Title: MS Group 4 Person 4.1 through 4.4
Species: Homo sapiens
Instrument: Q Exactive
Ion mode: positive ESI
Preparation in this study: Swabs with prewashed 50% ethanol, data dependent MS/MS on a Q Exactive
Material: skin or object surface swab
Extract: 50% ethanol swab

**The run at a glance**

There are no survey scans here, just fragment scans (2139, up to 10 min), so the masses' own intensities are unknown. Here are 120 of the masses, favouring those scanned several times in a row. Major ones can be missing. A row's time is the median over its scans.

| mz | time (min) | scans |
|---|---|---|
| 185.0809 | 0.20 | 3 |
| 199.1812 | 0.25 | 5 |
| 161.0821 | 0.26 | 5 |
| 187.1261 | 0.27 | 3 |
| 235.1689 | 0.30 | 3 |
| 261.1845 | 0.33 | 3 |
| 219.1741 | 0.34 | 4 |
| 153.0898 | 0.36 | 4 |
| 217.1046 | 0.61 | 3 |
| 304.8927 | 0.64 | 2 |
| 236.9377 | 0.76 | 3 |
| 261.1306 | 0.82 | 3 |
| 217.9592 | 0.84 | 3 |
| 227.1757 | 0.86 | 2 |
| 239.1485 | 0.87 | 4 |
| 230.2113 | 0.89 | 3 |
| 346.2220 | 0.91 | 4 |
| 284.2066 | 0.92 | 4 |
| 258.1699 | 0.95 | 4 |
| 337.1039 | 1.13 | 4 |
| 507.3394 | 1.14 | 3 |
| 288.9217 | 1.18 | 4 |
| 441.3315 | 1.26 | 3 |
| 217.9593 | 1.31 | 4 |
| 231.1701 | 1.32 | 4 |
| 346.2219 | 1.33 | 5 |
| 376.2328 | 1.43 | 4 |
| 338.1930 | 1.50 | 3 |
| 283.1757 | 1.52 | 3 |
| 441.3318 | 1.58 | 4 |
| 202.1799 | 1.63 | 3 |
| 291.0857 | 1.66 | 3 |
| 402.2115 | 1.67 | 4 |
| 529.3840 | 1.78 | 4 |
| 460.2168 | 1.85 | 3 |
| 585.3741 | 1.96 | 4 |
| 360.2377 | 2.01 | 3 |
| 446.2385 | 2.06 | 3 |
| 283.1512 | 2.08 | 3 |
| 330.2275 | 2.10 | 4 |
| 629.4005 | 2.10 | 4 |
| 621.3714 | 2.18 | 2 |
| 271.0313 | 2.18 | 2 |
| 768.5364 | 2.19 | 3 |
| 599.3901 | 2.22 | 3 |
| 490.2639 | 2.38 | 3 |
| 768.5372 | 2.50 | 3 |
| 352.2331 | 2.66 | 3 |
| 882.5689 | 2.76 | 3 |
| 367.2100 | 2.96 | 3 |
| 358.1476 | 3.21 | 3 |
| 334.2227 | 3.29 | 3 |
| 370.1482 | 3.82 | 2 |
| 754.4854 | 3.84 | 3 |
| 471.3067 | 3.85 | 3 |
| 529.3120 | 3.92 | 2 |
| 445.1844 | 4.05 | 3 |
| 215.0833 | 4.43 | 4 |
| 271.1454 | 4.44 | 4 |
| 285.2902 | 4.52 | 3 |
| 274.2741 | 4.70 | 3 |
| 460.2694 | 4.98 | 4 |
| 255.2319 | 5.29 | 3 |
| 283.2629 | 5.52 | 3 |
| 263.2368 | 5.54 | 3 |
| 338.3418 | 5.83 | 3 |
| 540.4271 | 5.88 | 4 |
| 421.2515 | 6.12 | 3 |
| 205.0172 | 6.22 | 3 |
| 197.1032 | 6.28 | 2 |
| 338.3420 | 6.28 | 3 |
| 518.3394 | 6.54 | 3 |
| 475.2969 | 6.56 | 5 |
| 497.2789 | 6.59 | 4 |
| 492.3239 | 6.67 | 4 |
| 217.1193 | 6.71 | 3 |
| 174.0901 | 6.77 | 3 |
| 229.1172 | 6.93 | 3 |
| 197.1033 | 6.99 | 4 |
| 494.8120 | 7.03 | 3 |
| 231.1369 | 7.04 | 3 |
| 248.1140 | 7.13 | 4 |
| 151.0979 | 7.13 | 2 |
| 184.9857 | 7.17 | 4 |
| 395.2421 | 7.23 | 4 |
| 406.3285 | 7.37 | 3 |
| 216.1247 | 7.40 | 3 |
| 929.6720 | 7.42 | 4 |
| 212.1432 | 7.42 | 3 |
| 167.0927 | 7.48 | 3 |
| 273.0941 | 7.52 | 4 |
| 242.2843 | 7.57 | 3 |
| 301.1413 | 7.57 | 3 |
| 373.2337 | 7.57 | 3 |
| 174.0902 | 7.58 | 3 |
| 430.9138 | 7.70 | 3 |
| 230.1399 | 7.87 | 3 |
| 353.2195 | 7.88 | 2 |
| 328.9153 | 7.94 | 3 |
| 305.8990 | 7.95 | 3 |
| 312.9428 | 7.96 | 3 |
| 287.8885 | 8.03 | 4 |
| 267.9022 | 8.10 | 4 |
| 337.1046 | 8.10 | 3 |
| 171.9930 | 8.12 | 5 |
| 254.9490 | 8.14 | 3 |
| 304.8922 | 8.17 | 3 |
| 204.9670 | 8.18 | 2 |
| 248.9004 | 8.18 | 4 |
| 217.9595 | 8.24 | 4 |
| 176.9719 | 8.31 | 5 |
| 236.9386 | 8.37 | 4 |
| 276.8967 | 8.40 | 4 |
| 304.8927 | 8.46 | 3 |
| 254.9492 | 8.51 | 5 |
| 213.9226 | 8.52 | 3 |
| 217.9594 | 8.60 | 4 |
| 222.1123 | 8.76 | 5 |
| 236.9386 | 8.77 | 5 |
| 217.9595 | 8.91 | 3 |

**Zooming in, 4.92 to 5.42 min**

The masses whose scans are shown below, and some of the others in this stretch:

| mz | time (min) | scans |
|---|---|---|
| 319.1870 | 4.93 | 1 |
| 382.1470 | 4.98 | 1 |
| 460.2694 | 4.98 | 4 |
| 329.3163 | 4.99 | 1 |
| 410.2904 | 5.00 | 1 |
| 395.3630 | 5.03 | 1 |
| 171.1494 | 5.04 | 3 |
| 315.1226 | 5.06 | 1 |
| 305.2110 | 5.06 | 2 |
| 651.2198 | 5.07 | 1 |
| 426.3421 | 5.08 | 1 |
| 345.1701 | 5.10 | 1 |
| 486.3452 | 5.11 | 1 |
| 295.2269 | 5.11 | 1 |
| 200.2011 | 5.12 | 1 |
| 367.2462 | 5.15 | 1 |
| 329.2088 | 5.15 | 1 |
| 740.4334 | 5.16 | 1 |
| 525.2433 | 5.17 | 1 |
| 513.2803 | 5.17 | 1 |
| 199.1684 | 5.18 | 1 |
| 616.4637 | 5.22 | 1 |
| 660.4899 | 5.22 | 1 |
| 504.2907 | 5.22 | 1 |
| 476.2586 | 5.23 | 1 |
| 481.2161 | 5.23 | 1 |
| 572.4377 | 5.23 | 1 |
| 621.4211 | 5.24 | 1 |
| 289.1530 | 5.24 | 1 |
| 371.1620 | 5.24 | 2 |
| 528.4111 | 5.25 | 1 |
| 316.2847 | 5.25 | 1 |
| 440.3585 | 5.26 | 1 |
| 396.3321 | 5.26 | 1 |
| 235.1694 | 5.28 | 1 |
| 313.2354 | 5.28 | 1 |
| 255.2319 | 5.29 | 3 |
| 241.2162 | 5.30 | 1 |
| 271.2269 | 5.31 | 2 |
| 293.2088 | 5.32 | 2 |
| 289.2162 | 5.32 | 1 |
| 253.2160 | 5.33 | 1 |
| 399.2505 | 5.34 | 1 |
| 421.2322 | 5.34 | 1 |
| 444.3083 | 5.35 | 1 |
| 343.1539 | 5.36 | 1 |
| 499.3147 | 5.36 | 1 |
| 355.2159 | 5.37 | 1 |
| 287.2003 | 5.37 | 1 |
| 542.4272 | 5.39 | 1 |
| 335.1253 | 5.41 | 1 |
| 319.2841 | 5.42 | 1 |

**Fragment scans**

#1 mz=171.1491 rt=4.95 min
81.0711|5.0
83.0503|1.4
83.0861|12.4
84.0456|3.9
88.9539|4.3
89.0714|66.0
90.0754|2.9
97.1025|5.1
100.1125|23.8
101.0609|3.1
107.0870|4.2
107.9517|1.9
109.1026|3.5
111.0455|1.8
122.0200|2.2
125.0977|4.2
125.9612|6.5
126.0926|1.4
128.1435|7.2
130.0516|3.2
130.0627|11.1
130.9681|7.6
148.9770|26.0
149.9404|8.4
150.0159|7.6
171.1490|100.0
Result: C9H19N2O+; most likely C9H18N2O as [M+H]+. No structure assigned.
Peaks:
  83.0861 C6H11+ loss of C3H8N2O
  89.0714 C3H9N2O+ loss of C6H10
  100.1125 C6H14N+ loss of C3H5NO
  128.1435 C8H18N+ loss of HNCO
  171.1490 C9H19N2O+ precursor
Chance of each structure for C9H18N2O [M+H]+:
  1-Cyclohexyl-3-ethylurea, CCNC(=O)NC1CCCCC1, p=0.13
  something else, p=0.87

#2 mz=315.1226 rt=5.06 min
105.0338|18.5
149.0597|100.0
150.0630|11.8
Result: Tentatively Diethylene glycol dibenzoate, O=C(OCCOCCOC(=O)c1ccccc1)c1ccccc1 (C18H18O5, [M+H]+).
Peaks:
  105.0338 C7H5O+
  149.0597 C9H9O2+
Chance of each structure for C18H18O5 [M+H]+:
  Diethylene glycol dibenzoate, O=C(OCCOCCOC(=O)c1ccccc1)c1ccccc1, p=0.54
  something else, p=0.46

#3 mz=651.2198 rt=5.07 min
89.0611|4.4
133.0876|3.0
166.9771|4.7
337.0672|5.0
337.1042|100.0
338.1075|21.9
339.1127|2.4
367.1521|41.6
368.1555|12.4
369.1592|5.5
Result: Elutes with scan 2, and the two masses fit one molecule, C18H18O5, as [M+H]+ there and [2M+Na]+ here. That would make the ion C36H36NaO10+.
Peaks:
  337.1042 C18H18NaO5+
  367.1521 C20H24NaO5+

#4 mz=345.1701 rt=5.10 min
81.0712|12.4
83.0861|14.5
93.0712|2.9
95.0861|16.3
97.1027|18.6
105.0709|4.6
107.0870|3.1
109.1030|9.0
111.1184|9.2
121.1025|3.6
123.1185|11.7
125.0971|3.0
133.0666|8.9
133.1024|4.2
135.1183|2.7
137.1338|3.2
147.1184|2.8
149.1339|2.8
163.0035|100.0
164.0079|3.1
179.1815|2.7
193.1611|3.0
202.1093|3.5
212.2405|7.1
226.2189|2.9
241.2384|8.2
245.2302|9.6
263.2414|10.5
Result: Best ion formula, uncertain: C20H25O5+.
Peaks:
  83.0861 C6H11+
  95.0861 C7H11+
  105.0709 C8H9+
  133.1024 C10H13+

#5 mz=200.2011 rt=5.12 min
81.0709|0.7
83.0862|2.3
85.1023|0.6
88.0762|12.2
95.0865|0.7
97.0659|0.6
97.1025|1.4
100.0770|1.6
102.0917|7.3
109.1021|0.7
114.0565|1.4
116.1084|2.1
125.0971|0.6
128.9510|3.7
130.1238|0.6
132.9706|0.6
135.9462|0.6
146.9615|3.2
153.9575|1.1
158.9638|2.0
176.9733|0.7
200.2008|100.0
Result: C12H26NO+; most likely C12H25NO as [M+H]+. No structure assigned.
Peaks:
  81.0709 C6H9+
  83.0862 C6H11+
  85.1023 C6H13+
  88.0762 C4H10NO+
  95.0865 C7H11+
  97.0659 C6H9O+
  102.0917 C5H12NO+ loss of C7H14
  109.1021 C8H13+
  130.1238 C7H16NO+ loss of C5H10
  200.2008 C12H26NO+ precursor

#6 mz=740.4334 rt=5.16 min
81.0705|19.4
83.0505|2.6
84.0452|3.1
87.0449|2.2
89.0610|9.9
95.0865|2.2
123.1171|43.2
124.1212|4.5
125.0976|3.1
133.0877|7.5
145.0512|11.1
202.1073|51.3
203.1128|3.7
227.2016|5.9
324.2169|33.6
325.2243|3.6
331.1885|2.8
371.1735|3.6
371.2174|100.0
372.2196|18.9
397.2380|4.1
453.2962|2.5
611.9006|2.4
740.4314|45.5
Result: Low-mass fragments fit 145.0512 C7H5N4+, 81.0705 C6H9+.

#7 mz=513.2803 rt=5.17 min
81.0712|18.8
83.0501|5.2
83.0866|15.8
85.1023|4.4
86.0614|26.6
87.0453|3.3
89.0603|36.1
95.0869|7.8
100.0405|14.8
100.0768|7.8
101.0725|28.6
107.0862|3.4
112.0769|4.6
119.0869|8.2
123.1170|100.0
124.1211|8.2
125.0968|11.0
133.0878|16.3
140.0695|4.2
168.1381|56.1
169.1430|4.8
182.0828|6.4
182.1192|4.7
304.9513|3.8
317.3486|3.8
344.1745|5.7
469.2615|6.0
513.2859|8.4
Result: Low-mass fragments fit 125.0968 C8H13O+, 89.0603 C4H9O2+. Commonly read as 89.0603 (polyethylene glycol unit), though other structures fit.

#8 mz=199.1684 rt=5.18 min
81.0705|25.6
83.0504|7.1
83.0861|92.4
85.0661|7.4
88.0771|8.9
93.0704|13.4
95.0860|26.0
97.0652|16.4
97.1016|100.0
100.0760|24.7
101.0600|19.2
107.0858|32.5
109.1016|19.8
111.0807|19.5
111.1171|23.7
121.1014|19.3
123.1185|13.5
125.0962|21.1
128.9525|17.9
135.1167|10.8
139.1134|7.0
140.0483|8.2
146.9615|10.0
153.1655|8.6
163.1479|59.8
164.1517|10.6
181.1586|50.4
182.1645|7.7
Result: The ion is C12H23O2+.
Peaks:
  81.0705 C6H9+
  83.0861 C6H11+
  93.0704 C7H9+
  95.0860 C7H11+
  97.0652 C6H9O+
  97.1016 C7H13+
  101.0600 C5H9O2+ loss of C7H14
  107.0858 C8H11+
  109.1016 C8H13+ loss of C4H10O2
  111.0807 C7H11O+ loss of C5H12O
  111.1171 C8H15+ loss of C4H8O2
  121.1014 C9H13+
  125.0962 C8H13O+ loss of C4H10O
  135.1167 C10H15+
  163.1479 C12H19+ loss of 2 H2O
  181.1586 C12H21O+ loss of H2O

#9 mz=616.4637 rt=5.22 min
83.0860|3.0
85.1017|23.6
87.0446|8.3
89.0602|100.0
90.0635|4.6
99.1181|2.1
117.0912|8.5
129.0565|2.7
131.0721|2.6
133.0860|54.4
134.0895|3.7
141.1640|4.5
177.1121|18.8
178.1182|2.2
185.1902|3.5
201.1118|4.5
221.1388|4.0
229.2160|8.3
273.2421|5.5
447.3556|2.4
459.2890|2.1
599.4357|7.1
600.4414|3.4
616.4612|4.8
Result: [M+NH4]+ of C30H62O11; a weak lead is CCCCCCCCCCOCCOCCOCCOCCOCCOCCOCCOCCOCCOCCO or something close to it. Likely class: Organooxygen compounds.
Peaks:
  85.1017 C6H13+
  87.0446 C4H7O2+
  89.0602 C4H9O2+
  117.0912 C6H13O2+
  133.0860 C6H13O3+
  141.1640 C10H21+
  177.1121 C8H17O4+
  201.1118 C10H17O4+
  221.1388 C10H21O5+
  229.2160 C14H29O2+
  273.2421 C16H33O3+
  616.4612 C30H66NO11+ precursor
Chance of each structure for C30H62O11 [M+NH4]+:
  CCCCCCCCCCOCCOCCOCCOCCOCCOCCOCCOCCOCCOCCO, p=0.42
  something else, p=0.58

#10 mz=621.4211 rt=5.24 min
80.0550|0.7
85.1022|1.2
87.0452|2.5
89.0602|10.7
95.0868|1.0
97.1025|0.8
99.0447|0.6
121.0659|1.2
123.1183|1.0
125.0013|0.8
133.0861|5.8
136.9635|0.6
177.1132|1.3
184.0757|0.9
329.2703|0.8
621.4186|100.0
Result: Appears at about the same time as scan 9, and together they fit one molecule, C30H62O11, as [M+NH4]+ there and [M+Na]+ here. Without that clue: Low-mass fragments fit 133.0861 C6H13O3+, 99.0447 C5H7O2+, 89.0602 C4H9O2+. Commonly read as 133.0861 (polyethylene glycol unit), 89.0602 (polyethylene glycol unit), though other structures fit.

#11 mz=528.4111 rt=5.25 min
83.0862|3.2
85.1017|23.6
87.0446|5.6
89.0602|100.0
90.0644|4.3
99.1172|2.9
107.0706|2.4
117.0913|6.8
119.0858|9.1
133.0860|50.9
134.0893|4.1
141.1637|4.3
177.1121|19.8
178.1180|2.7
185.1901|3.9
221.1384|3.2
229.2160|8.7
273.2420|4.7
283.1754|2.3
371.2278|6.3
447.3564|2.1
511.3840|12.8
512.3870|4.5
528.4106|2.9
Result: C26H58NO9+; most likely C26H54O9 as [M+NH4]+. No structure assigned. Likely class: Organooxygen compounds.
Peaks:
  85.1017 C6H13+
  87.0446 C4H7O2+
  89.0602 C4H9O2+
  117.0913 C6H13O2+
  119.0858 C9H11+
  133.0860 C6H13O3+
  141.1637 C10H21+
  177.1121 C8H17O4+
  229.2160 C14H29O2+
  371.2278 C16H35O9+
  511.3840 C26H55O9+ loss of NH3
  528.4106 C26H58NO9+ precursor
Chance of each structure for C26H54O9 [M+NH4]+:
  CCCCCCCCCCOCCOCCOCCOCCOCCOCCOCCOCCO, p=0.46
  CC(C)CCCCCCCOCCOCCOCCOCCOCCOCCOCCOCCO, p=0.05
  something else, p=0.49

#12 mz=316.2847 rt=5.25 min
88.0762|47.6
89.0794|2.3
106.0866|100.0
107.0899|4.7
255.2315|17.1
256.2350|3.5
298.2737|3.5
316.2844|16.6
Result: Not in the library, but it fragments like Lauryl diethanolamide (CCCCCCCCCCCC(=O)N(CCO)CCO) offset by +28.0313 = +C2H4. Likely C18H37NO3, observed as [M+H]+. Reads as C2H4 more (chain two carbons longer, or two methyls). Treat the relationship as a lead only.
Peaks:
  88.0762 C4H10NO+
  106.0866 C4H12NO2+
  255.2315 C16H31O2+ loss of C2H7NO
  298.2737 C18H36NO2+ loss of H2O
  316.2844 C18H38NO3+ precursor

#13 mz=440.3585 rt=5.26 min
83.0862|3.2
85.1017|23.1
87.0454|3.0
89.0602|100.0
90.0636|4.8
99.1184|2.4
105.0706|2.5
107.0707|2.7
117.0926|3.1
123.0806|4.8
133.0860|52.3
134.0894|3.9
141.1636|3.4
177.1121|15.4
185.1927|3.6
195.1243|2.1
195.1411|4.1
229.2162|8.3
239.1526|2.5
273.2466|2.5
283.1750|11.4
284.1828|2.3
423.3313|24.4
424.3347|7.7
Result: C22H50NO7+; most likely C22H46O7 as [M+NH4]+. No structure assigned. Likely class: Organooxygen compounds.
Peaks:
  85.1017 C6H13+
  89.0602 C4H9O2+
  123.0806 C8H11O+
  133.0860 C6H13O3+
  177.1121 C8H17O4+
  229.2162 C14H29O2+
  283.1750 C12H27O7+
  423.3313 C22H47O7+ loss of NH3
Chance of each structure for C22H46O7 [M+NH4]+:
  CCCCCCCCCCOCCOCCOCCOCCOCCOCCO, p=0.45
  CC(C)CCCCCCCOCCOCCOCCOCCOCCOCCO, p=0.06
  something else, p=0.49

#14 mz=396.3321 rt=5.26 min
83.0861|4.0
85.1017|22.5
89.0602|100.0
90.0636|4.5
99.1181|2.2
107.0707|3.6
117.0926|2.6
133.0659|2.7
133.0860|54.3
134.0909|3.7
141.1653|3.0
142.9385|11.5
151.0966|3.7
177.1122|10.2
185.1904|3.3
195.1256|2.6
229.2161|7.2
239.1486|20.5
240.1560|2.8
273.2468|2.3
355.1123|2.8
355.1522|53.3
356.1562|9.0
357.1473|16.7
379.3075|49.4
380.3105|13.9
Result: C20H46NO6+; most likely C20H42O6 as [M+NH4]+. No structure assigned. Likely class: Organooxygen compounds.
Peaks:
  83.0861 C6H11+
  85.1017 C6H13+
  89.0602 C4H9O2+
  133.0860 C6H13O3+
  177.1122 C8H17O4+
  239.1486 C10H23O6+
  379.3075 C20H43O6+ loss of NH3
Chance of each structure for C20H42O6 [M+NH4]+:
  2-[2-[2-[2-(2-decoxyethoxy)ethoxy]ethoxy]ethoxy]ethanol, CCCCCCCCCCOCCOCCOCCOCCOCCO, p=0.32
  CCCCCCC(C)CCOCCOCCOCCOCCOCCO, p=0.05
  CCCCCCCC(C)COCCOCCOCCOCCOCCO, p=0.03
  something else, p=0.60

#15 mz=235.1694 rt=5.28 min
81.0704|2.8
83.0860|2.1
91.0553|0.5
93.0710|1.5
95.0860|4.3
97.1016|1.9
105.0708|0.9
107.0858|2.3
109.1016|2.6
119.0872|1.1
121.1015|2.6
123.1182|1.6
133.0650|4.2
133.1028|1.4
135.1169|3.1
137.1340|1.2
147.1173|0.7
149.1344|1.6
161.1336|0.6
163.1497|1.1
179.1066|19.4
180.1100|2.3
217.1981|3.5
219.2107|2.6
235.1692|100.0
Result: C15H23O2+; most likely C15H22O2 as [M+H]+. No structure assigned.
Peaks:
  81.0704 C6H9+
  83.0860 C6H11+
  93.0710 C7H9+
  95.0860 C7H11+
  97.1016 C7H13+
  105.0708 C8H9+
  107.0858 C8H11+
  109.1016 C8H13+
  121.1015 C9H13+
  133.0650 C9H9O+
  135.1169 C10H15+
  179.1066 C11H15O2+ loss of C4H8
  235.1692 C15H23O2+ precursor
Chance of each structure for C15H22O2 [M+H]+:
  3,5-Ditert-butyl-4-hydroxybenzaldehyde, CC(C)(C)c1cc(C=O)cc(C(C)(C)C)c1O, p=0.32
  3,5-Di-tert-butylsalicylaldehyde, CC(C)(C)c1cc(C=O)c(O)c(C(C)(C)C)c1, p=0.07
  something else, p=0.61

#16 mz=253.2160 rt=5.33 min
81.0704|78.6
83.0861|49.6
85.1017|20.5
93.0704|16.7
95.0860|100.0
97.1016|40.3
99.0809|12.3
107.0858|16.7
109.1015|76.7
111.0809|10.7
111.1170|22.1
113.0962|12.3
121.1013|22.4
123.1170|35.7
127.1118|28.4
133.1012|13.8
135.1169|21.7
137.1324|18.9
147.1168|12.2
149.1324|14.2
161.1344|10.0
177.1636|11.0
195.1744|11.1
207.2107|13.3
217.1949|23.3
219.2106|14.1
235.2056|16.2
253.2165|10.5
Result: The ion is C16H29O2+. Likely class: Fatty Acyls.
Peaks:
  81.0704 C6H9+
  83.0861 C6H11+
  85.1017 C6H13+
  93.0704 C7H9+
  95.0860 C7H11+
  97.1016 C7H13+
  99.0809 C6H11O+
  107.0858 C8H11+
  109.1015 C8H13+
  111.0809 C7H11O+
  111.1170 C8H15+
  113.0962 C7H13O+
  121.1013 C9H13+
  127.1118 C8H15O+
  133.1012 C10H13+
  135.1169 C10H15+
  137.1324 C10H17+
  149.1324 C11H17+
  177.1636 C13H21+ loss of C3H8O2
  195.1744 C13H23O+ loss of C3H6O
  207.2107 C15H27+ loss of CH2O2
  217.1949 C16H25+ loss of 2 H2O
  235.2056 C16H27O+ loss of H2O
  253.2165 C16H29O2+ precursor

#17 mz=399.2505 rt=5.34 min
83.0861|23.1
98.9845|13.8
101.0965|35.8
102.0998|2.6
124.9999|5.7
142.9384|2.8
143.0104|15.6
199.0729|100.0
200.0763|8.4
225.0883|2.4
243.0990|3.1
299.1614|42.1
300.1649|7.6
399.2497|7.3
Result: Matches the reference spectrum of Tri(butoxyethyl)phosphate. Formula C18H39O7P, ion [M+H]+, structure C(CCC)OCCOP(=O)(OCCOCCCC)OCCOCCCC. A positional isomer or stereoisomer could give the same spectrum. Class: Organic phosphoric acids and derivatives.
Peaks:
  83.0861 C6H11+
  98.9845 H4O4P+
  101.0965 C6H13O+ from *CCOCCCC
  124.9999 C2H6O4P+
  143.0104 C2H8O5P+
  199.0729 C6H16O5P+
  225.0883 C8H18O5P+
  243.0990 C8H20O6P+
  299.1614 C12H28O6P+ from *OP(=O)(OCCOCCCC)OCCOCCCC
  399.2497 C18H40O7P+ precursor

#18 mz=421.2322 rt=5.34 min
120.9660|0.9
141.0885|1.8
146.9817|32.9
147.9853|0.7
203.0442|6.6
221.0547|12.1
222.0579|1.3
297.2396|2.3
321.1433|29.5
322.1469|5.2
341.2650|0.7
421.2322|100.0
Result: Elutes with scan 17, and the two masses fit one molecule, C18H39O7P, as [M+H]+ there and [M+Na]+ here. That would make the ion C18H39NaO7P+.
Peaks:
  141.0885 C6H14NaO2+
  146.9817 C2H5NaO4P+
  203.0442 C6H13NaO4P+
  221.0547 C6H15NaO5P+
  321.1433 C12H27NaO6P+
  421.2322 C18H39NaO7P+ precursor
Chance of each structure for C18H39O7P [M+Na]+:
  Tri(butoxyethyl)phosphate, CCCCOCCOP(=O)(OCCOCCCC)OCCOCCCC, p=0.17
  something else, p=0.83

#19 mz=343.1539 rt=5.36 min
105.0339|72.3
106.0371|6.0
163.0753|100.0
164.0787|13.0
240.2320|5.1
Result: The ion is C20H23O5+. Likely class: Benzene and substituted derivatives.
Peaks:
  105.0339 C7H5O+
  163.0753 C10H11O2+

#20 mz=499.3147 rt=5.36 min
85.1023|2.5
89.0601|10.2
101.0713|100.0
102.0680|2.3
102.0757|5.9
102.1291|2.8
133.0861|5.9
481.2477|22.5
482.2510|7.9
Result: Low-mass fragments fit 133.0861 C6H13O3+, 101.0713 C4H9N2O+, 89.0601 C4H9O2+.

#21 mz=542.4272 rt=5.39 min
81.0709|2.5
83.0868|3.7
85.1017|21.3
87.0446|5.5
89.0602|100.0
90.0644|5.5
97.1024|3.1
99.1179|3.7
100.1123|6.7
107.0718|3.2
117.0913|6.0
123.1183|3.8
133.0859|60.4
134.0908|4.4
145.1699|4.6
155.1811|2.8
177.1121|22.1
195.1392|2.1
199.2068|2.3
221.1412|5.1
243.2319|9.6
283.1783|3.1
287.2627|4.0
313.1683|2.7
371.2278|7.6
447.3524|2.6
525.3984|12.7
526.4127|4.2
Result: The ion is C27H60NO9+. Likely class: Organooxygen compounds.
Peaks:
  85.1017 C6H13+
  87.0446 C4H7O2+
  89.0602 C4H9O2+
  117.0913 C6H13O2+
  133.0859 C6H13O3+
  177.1121 C8H17O4+
  243.2319 C15H31O2+
  371.2278 C16H35O9+

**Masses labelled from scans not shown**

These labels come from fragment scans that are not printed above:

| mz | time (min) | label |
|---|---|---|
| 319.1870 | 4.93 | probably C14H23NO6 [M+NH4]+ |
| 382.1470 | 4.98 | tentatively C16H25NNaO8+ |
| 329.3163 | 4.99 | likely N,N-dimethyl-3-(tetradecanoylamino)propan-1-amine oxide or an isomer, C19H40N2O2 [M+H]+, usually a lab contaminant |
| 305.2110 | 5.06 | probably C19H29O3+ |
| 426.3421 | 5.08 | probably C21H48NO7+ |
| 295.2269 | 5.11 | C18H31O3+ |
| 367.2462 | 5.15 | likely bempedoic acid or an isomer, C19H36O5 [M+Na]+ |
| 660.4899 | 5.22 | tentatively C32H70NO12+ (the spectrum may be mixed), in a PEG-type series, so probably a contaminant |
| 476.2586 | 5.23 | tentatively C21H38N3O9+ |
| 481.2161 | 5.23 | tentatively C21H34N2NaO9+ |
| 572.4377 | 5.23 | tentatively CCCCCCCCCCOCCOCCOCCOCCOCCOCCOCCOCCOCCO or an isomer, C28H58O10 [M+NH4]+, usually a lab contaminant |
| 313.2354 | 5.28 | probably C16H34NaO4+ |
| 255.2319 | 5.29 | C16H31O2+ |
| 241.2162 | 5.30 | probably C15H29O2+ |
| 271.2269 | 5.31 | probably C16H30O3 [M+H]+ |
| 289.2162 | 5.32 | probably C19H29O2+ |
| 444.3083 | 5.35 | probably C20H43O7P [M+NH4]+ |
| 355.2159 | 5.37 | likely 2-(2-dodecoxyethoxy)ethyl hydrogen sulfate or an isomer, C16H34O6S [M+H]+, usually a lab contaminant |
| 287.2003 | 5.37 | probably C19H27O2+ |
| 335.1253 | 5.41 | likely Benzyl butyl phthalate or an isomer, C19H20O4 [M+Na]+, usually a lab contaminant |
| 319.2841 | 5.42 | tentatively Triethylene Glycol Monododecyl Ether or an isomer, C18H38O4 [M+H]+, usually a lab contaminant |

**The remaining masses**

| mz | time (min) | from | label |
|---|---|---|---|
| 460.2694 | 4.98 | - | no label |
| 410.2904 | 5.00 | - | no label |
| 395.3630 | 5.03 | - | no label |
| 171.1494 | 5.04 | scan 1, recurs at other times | probably C9H18N2O [M+H]+ (perhaps background, or a peak's tail) |
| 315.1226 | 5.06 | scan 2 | tentatively Diethylene glycol dibenzoate, C18H18O5 [M+H]+, usually a lab contaminant |
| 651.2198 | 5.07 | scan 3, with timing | probably [2M+Na]+ of the molecule that gives 315.1226 (tentatively Diethylene glycol dibenzoate), usually a lab contaminant |
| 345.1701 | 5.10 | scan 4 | tentatively C20H25O5+ |
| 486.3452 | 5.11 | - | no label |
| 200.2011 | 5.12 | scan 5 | probably C12H25NO [M+H]+ |
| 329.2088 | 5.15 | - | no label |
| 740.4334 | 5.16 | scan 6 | no label |
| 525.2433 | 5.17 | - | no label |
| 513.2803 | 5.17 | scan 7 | no label |
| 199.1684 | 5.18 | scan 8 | C12H23O2+ |
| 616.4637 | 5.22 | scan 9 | tentatively CCCCCCCCCCOCCOCCOCCOCCOCCOCCOCCOCCOCCOCCO or an isomer, C30H62O11 [M+NH4]+, usually a lab contaminant |
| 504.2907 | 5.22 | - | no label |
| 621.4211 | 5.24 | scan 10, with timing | probably [M+Na]+ of the molecule that gives 616.4637 (tentatively CCCCCCCCCCOCCOCCOCCOCCOCCOCCOCCOCCOCCOCCO or an isomer), usually a lab contaminant |
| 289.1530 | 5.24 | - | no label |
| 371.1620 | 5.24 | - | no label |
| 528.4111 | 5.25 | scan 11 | probably C26H54O9 [M+NH4]+, in a PEG-type series, so probably a contaminant |
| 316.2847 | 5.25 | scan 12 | probably C18H37NO3 [M+H]+ |
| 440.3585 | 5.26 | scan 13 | probably C22H46O7 [M+NH4]+, in a PEG-type series, so probably a contaminant |
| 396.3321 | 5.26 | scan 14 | probably C20H42O6 [M+NH4]+, in a PEG-type series, so probably a contaminant |
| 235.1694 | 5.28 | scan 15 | probably C15H22O2 [M+H]+ |
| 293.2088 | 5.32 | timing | probably [M+Na]+ of the molecule that gives 271.2269 (C16H30O3) |
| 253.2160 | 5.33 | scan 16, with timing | probably [M+H-H2O]+ of the molecule that gives 271.2269 (C16H30O3) |
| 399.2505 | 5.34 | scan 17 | putatively Tri(butoxyethyl)phosphate, C18H39O7P [M+H]+, usually a lab contaminant |
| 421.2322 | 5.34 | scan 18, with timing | probably [M+Na]+ of the molecule that gives 399.2505 (putatively Tri(butoxyethyl)phosphate), usually a lab contaminant |
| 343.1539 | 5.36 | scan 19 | C20H23O5+ |
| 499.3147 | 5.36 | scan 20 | no label |
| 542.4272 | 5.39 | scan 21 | C27H60NO9+ |

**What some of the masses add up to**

- At 5.06 min, 2 masses probably come from one molecule, tentatively Diethylene glycol dibenzoate (C18H18O5), usually a lab contaminant: 315.1226 [M+H]+ and 651.2198 [2M+Na]+.
- At 5.22 min, 2 masses probably come from one molecule, tentatively CCCCCCCCCCOCCOCCOCCOCCOCCOCCOCCOCCOCCOCCO or an isomer (C30H62O11), usually a lab contaminant: 616.4637 [M+NH4]+ and 621.4211 [M+Na]+.
- At 5.31 min, 3 masses probably come from one molecule, C16H30O3: 271.2269 [M+H]+, 293.2088 [M+Na]+ and 253.2160 [M+H-H2O]+.
- At 5.34 min, 2 masses probably come from one molecule, putatively Tri(butoxyethyl)phosphate (C18H39O7P), usually a lab contaminant: 399.2505 [M+H]+ and 421.2322 [M+Na]+.